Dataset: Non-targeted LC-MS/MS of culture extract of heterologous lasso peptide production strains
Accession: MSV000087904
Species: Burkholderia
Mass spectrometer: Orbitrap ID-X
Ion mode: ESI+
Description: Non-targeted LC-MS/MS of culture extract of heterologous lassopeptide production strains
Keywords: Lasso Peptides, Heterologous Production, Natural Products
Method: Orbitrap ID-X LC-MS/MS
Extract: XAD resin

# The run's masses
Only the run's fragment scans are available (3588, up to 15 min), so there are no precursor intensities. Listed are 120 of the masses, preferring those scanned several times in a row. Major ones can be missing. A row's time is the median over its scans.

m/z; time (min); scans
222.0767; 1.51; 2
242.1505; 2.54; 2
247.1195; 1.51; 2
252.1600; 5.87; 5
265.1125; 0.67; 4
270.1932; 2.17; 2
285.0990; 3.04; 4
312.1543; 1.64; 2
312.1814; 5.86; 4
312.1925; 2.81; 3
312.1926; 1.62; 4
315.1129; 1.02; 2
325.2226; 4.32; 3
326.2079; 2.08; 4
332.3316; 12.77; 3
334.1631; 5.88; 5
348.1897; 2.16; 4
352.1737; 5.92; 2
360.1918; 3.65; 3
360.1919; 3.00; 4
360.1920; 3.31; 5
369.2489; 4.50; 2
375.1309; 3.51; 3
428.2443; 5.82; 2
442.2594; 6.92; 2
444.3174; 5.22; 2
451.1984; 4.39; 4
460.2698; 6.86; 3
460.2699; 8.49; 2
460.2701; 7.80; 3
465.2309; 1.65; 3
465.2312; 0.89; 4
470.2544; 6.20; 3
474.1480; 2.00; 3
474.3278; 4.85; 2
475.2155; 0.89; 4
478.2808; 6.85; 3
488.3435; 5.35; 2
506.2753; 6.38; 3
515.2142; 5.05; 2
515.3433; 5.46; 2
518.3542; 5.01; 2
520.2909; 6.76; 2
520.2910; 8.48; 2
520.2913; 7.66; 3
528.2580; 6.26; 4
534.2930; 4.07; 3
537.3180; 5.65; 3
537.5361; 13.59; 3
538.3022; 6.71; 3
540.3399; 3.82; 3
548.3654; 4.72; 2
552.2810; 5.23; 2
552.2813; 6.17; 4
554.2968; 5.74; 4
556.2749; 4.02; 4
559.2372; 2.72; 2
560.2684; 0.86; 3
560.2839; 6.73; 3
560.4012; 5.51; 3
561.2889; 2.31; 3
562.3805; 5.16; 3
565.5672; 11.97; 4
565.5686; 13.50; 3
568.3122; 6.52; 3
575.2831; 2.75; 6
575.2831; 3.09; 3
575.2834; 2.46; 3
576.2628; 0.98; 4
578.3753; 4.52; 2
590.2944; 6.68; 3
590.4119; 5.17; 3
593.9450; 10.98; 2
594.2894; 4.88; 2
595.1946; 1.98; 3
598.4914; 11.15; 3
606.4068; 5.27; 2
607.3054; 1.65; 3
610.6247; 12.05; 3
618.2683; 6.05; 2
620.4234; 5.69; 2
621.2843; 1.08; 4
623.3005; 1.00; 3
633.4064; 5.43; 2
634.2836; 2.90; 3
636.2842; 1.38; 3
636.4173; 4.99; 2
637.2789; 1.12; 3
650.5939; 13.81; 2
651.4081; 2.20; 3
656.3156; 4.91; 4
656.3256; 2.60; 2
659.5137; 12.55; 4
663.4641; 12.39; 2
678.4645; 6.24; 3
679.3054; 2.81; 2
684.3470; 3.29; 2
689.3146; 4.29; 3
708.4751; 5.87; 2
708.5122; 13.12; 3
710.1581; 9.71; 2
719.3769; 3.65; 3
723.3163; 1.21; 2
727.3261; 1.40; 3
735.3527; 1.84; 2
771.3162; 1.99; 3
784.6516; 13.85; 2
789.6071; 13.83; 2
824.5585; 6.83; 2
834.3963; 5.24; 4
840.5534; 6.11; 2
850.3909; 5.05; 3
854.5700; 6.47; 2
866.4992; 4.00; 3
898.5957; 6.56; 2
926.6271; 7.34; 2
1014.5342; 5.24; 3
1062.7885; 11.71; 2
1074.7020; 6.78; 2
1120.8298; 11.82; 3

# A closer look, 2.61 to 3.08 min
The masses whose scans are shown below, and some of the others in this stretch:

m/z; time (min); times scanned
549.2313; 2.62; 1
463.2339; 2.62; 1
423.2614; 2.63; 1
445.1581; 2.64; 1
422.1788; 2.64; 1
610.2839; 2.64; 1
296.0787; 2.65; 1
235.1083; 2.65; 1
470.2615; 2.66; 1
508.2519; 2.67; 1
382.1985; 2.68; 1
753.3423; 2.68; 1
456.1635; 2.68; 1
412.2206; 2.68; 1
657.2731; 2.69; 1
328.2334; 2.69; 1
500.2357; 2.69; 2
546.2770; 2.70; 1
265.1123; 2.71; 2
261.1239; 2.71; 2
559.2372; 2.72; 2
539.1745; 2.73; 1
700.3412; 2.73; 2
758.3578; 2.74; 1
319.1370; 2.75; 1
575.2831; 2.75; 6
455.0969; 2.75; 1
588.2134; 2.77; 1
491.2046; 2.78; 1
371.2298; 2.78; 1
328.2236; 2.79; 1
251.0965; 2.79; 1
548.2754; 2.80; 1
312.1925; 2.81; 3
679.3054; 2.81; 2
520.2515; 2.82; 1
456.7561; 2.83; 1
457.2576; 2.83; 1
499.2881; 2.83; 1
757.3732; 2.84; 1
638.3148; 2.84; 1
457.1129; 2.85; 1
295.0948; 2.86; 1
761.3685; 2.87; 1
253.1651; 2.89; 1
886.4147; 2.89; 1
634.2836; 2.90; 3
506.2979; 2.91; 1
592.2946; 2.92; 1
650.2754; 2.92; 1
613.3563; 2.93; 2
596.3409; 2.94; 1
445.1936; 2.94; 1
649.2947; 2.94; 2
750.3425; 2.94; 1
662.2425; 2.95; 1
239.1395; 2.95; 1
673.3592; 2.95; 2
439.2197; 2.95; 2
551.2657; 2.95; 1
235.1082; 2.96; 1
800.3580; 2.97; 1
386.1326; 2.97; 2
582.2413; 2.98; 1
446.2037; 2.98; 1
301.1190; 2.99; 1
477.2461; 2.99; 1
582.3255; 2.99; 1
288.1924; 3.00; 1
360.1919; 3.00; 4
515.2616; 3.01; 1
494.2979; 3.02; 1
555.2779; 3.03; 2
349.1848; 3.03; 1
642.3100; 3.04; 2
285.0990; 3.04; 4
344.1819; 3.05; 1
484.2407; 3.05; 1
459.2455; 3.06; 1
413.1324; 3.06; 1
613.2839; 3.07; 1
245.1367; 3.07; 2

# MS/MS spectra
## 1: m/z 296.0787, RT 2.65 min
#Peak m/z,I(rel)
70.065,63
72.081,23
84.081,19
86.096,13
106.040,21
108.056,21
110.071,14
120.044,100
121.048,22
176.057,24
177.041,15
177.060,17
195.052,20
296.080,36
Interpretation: Best ion formula, uncertain: C14H10N5O3+. This ion alone may not settle the call.

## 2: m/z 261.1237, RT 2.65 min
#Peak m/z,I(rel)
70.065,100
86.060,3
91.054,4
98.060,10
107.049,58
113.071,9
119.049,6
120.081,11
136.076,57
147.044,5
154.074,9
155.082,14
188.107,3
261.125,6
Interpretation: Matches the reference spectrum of cyclo(tyrosyl-prolyl). Formula C14H16N2O3, ion [M+H]+, structure C1CC2C(O)=NC(Cc3ccc(O)cc3)C(=O)N2C1. Regioisomers cannot be ruled out by MS2.

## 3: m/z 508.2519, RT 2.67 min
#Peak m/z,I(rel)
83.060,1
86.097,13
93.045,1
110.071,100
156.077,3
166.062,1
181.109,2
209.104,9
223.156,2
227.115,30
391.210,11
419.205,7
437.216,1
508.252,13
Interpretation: Ion C22H34N7O7+, likely [M+H]+ of C22H33N7O7; structure open.
Possible structures for C22H33N7O7 [M+H]+ (probability):
CCC(C)C(NC(=O)CNC(=O)C1CCC(=O)N1)C(=O)NC(Cc1cnc[nH]1)C(=O)NC(C)C(=O)O (in silico): 0.21
other: 0.79

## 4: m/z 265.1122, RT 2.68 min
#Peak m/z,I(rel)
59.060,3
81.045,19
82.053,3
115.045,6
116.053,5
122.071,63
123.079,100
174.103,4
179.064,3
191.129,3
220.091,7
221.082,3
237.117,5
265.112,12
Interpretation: The ion is C12H17N4OS+. Class: Diazines.

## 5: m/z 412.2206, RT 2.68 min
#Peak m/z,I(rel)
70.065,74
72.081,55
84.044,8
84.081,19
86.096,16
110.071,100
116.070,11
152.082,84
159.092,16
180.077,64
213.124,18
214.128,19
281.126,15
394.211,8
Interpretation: By mass alone: 152.082 C7H10N3O+, 110.071 C5H8N3+, 84.081 C5H10N+, 72.081 C4H10N+, 70.065 C4H8N+.

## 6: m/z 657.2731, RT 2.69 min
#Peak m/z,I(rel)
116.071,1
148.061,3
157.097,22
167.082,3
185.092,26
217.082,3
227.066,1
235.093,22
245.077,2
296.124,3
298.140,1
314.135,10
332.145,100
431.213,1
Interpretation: The ion is C27H41N6O13+.

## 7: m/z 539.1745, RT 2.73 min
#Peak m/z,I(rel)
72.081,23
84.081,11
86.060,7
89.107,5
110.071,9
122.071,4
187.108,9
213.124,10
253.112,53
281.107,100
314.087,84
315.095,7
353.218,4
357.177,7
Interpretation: By mass alone: 110.071 C5H8N3+, 89.107 C4H13N2+, 86.060 C4H8NO+, 84.081 C5H10N+, 72.081 C4H10N+.

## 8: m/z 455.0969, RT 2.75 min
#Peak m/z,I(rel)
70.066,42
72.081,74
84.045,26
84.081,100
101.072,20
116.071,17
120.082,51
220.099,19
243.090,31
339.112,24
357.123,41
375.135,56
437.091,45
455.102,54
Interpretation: By mass alone: 84.081 C5H10N+, 84.045 C4H6NO+, 72.081 C4H10N+, 70.066 C4H8N+.

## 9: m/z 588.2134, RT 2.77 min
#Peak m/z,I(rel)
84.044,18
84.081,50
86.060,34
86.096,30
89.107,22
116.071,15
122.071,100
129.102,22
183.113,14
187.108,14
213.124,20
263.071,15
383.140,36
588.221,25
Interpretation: Tentatively Barasertib, CCN(CCCOc1ccc2c(Nc3cc(CC(=O)Nc4cccc(F)c4)[nH]n3)ncnc2c1)CCOP(=O)(O)O (C26H31FN7O6P, [M+H]+).
Possible structures for C26H31FN7O6P [M+H]+ (probability):
Barasertib, CCN(CCCOc1ccc2c(Nc3cc(CC(=O)Nc4cccc(F)c4)[nH]n3)ncnc2c1)CCOP(=O)(O)O: 0.56
other: 0.44

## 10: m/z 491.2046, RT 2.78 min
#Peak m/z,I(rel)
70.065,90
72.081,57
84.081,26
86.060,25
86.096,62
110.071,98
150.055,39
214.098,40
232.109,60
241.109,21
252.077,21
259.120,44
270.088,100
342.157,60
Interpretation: Best ion formula, uncertain: C25H27N6O5+.

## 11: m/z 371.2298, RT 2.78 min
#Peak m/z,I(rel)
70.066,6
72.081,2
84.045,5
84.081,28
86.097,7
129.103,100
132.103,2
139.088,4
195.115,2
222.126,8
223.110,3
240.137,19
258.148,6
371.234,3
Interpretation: The ion is C17H31N4O5+.
Possible structures (probability):
Glu-Lys-Leu, CC(C)CC(NC(=O)C(CCCCN)NC(=O)C(N)CCC(=O)O)C(=O)O as [M+H-H2O]+: 0.06
CC(C)CC(NC(=O)C(CCCCN)NC(=O)C1CCC(=O)N1)C(=O)O as [M+H]+ (in silico): 0.04
Glu-Lys-Ile, CCC(C)C(NC(=O)C(CCCCN)NC(=O)C(N)CCC(=O)O)C(=O)O as [M+H-H2O]+: 0.04
other: 0.86

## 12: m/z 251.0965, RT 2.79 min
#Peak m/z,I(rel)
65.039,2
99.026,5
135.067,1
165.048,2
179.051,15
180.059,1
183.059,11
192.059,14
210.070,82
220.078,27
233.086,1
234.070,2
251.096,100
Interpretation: The ion is C11H15N4OS+.

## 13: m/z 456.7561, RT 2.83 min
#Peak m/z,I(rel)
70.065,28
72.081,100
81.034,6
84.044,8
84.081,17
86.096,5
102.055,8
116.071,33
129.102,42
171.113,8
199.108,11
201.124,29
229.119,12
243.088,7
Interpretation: By mass alone: 129.102 C6H13N2O+, 116.071 C5H10NO2+, 84.081 C5H10N+, 72.081 C4H10N+, 70.065 C4H8N+.

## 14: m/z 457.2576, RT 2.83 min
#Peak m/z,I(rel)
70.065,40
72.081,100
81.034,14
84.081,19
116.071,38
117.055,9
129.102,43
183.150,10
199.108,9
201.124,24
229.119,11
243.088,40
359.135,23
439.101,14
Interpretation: By mass alone: 129.102 C6H13N2O+, 116.071 C5H10NO2+, 84.081 C5H10N+, 72.081 C4H10N+, 70.065 C4H8N+.

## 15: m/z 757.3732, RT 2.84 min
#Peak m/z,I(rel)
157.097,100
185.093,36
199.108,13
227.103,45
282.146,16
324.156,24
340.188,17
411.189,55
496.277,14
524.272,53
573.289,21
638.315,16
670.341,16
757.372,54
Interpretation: Ion C32H53N8O13+, likely [M+H]+ of C32H52N8O13; structure open. Class: Polypeptides.

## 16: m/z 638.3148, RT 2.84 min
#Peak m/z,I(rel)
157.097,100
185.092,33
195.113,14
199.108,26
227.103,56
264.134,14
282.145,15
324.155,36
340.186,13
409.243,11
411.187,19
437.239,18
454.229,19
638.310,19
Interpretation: By mass alone: 157.097 C7H13N2O2+. Candidate ion formulas, none certain: C27H48N3O14+, score 0.16.

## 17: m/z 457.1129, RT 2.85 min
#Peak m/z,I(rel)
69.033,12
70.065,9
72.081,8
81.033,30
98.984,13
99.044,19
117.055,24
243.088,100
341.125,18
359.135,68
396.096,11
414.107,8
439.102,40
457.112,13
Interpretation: Level 2: flavin mononucleotide | C17H21N4O9P | [M+H]+ | Cc1cc2nc3c(O)nc(=O)nc-3n(CC(O)C(O)C(O)COP(=O)(O)O)c2cc1C. (Nucleosides, nucleotides, and analogues / Flavin nucleotides)

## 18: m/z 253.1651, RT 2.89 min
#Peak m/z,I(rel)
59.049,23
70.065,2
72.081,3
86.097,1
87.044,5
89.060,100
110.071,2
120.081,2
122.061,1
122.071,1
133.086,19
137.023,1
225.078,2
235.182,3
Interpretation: Ion C11H25O6+, likely [M+H]+ of C11H24O6; structure open. Class: Organooxygen compounds.
Possible structures for C11H24O6 [M+H]+ (probability):
CC(CO)OCCOCCOCCOCCO (in silico): 0.11
other: 0.89

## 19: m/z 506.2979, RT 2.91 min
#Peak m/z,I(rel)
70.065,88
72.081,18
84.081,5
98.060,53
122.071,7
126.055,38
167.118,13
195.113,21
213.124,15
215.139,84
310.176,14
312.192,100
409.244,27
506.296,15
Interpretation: Best ion formula, uncertain: C25H40N5O6+. This ion alone may not settle the call.

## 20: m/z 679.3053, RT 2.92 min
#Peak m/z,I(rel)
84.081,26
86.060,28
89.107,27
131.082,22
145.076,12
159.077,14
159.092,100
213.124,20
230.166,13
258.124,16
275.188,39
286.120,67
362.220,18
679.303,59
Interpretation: By mass alone: 159.092 C10H11N2+, 131.082 C5H11N2O2+, 89.107 C4H13N2+, 86.060 C4H8NO+, 84.081 C5H10N+.

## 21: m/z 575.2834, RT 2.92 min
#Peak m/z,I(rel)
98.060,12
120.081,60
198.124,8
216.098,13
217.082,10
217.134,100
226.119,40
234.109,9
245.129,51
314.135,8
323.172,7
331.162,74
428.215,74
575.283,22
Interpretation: Likely NC(=O)CCC(NC(=O)C1CCCN1C(=O)C1CCCN1C(=O)C(N)Cc1ccccc1)C(=O)NC(CO)C(=O)O or a close isomer (C27H38N6O8, [M+H]+). Class: Polypeptides.

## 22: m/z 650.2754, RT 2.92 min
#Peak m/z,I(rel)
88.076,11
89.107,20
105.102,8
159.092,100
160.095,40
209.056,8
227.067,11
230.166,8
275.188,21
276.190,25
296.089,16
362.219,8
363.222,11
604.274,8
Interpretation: By mass alone: 159.092 C10H11N2+, 105.102 C4H13N2O+, 89.107 C4H13N2+, 88.076 C4H10NO+.

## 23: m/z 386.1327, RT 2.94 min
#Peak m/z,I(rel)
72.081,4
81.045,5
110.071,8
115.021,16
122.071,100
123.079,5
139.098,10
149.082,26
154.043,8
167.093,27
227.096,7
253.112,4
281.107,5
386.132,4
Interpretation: By mass alone: 167.093 C7H11N4O+, 149.082 C7H9N4+, 139.098 C6H11N4+, 122.071 C6H8N3+, 110.071 C5H8N3+.

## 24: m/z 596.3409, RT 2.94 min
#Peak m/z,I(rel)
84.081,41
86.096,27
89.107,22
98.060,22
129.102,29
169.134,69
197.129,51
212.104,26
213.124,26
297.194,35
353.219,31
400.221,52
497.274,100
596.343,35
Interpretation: Ion C27H46N7O8+, likely [M+H]+ of C27H45N7O8; structure open. Class: Polypeptides.

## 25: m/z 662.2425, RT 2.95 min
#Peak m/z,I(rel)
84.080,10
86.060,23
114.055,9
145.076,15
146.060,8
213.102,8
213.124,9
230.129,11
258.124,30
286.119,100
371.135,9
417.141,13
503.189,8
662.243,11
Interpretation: By mass alone: 145.076 C9H9N2+, 114.055 C5H8NO2+, 86.060 C4H8NO+, 84.080 C5H10N+. Candidate ion formulas, none certain: C27H40N3O16+, score 0.11.

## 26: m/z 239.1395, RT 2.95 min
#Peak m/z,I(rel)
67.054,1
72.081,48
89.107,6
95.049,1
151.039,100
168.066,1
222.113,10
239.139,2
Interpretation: Ion C12H19N2O3+, likely [M+H]+ of C12H18N2O3; structure open.
Possible structures for C12H18N2O3 [M+H]+ (probability):
COc1cc(C(=O)NCCCCN)ccc1O (in silico): 0.21
other: 0.79

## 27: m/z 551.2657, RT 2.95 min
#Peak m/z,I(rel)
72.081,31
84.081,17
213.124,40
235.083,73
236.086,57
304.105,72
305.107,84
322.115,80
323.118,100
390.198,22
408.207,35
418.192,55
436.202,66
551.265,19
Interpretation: By mass alone: 84.081 C5H10N+, 72.081 C4H10N+.

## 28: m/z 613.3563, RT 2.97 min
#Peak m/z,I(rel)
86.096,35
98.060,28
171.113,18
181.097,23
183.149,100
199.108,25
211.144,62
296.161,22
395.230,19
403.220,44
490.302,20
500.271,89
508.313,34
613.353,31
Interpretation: Ion C28H49N6O9+, likely [M+H]+ of C28H48N6O9; structure open. Class: Polypeptides.

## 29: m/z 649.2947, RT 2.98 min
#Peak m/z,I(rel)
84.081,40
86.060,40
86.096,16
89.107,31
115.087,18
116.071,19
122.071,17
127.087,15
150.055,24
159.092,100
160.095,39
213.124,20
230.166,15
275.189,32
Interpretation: By mass alone: 159.092 C10H11N2+, 116.071 C5H10NO2+, 89.107 C4H13N2+, 86.060 C4H8NO+, 84.081 C5H10N+.

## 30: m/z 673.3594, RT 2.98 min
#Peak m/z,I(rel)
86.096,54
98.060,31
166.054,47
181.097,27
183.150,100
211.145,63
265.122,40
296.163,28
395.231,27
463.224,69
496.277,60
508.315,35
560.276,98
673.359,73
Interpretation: By mass alone: 98.060 C5H8NO+, 86.096 C5H12N+.

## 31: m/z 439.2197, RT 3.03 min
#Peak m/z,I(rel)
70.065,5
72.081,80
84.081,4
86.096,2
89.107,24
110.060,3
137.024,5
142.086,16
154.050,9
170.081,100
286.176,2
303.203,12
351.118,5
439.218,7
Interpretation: Best ion formula, uncertain: C20H31N4O7+. This ion alone may not settle the call.

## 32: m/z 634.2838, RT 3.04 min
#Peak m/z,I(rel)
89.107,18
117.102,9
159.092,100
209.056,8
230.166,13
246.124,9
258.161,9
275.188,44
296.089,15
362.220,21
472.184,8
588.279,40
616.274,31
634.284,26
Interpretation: Ion C28H40N7O10+, likely [M+H]+ of C28H39N7O10; structure open.

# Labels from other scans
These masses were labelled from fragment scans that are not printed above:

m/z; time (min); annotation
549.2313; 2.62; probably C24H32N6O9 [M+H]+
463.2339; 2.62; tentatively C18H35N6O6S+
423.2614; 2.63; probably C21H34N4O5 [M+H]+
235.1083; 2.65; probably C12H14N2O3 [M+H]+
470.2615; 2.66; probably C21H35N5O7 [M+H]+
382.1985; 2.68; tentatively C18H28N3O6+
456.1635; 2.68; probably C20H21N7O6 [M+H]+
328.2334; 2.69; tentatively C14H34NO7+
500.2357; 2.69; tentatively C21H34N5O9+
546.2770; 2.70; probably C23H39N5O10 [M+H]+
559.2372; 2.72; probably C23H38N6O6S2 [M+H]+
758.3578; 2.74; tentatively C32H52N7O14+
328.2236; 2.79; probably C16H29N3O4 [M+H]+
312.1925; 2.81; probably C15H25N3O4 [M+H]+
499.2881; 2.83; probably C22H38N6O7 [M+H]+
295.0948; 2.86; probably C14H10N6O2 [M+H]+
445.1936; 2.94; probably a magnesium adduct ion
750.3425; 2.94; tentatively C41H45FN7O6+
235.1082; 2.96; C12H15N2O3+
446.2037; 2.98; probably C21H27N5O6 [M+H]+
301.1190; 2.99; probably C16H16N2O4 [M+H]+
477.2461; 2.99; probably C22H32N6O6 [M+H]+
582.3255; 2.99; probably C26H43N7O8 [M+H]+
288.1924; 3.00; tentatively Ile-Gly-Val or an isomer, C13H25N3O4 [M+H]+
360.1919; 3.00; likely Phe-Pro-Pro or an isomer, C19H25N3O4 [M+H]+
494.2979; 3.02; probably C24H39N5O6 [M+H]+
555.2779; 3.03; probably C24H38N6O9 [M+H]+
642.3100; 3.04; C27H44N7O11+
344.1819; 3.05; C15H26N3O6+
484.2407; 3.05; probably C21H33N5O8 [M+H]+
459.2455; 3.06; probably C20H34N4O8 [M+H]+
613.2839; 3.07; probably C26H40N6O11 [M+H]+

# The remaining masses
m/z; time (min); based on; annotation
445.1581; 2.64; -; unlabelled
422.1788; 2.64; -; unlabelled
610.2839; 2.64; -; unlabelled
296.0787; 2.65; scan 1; tentatively C14H10N5O3+
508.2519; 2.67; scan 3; probably C22H33N7O7 [M+H]+
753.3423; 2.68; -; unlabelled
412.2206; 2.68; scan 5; unlabelled
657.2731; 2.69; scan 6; C27H41N6O13+
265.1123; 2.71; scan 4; C12H17N4OS+
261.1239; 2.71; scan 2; putatively cyclo(tyrosyl-prolyl), C14H16N2O3 [M+H]+
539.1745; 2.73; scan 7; unlabelled
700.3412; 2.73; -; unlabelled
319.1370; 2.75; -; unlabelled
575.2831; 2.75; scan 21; likely NC(=O)CCC(NC(=O)C1CCCN1C(=O)C1CCCN1C(=O)C(N)Cc1ccccc1)C(=O)NC(CO)C(=O)O or an isomer, C27H38N6O8 [M+H]+
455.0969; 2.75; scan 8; unlabelled
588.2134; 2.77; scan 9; tentatively Barasertib, C26H31FN7O6P [M+H]+
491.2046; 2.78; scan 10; tentatively C25H27N6O5+
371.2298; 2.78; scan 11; C17H31N4O5+
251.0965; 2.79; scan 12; C11H15N4OS+
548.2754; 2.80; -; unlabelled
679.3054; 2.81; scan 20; unlabelled
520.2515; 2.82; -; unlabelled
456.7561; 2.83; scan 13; unlabelled
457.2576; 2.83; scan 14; unlabelled
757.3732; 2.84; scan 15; probably C32H52N8O13 [M+H]+
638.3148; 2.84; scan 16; unlabelled
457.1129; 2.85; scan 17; putatively flavin mononucleotide, C17H21N4O9P [M+H]+
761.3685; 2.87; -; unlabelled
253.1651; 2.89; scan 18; probably C11H24O6 [M+H]+
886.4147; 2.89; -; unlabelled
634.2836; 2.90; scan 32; probably C28H39N7O10 [M+H]+
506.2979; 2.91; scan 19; tentatively C25H40N5O6+
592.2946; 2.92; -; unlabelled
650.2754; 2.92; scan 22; unlabelled
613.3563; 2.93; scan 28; probably C28H48N6O9 [M+H]+
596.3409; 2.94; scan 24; probably C27H45N7O8 [M+H]+
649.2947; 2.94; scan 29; unlabelled
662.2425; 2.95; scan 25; unlabelled
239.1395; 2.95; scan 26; probably C12H18N2O3 [M+H]+
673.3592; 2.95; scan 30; unlabelled
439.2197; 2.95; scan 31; tentatively C20H31N4O7+
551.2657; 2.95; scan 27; unlabelled
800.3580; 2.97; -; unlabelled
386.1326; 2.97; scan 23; unlabelled
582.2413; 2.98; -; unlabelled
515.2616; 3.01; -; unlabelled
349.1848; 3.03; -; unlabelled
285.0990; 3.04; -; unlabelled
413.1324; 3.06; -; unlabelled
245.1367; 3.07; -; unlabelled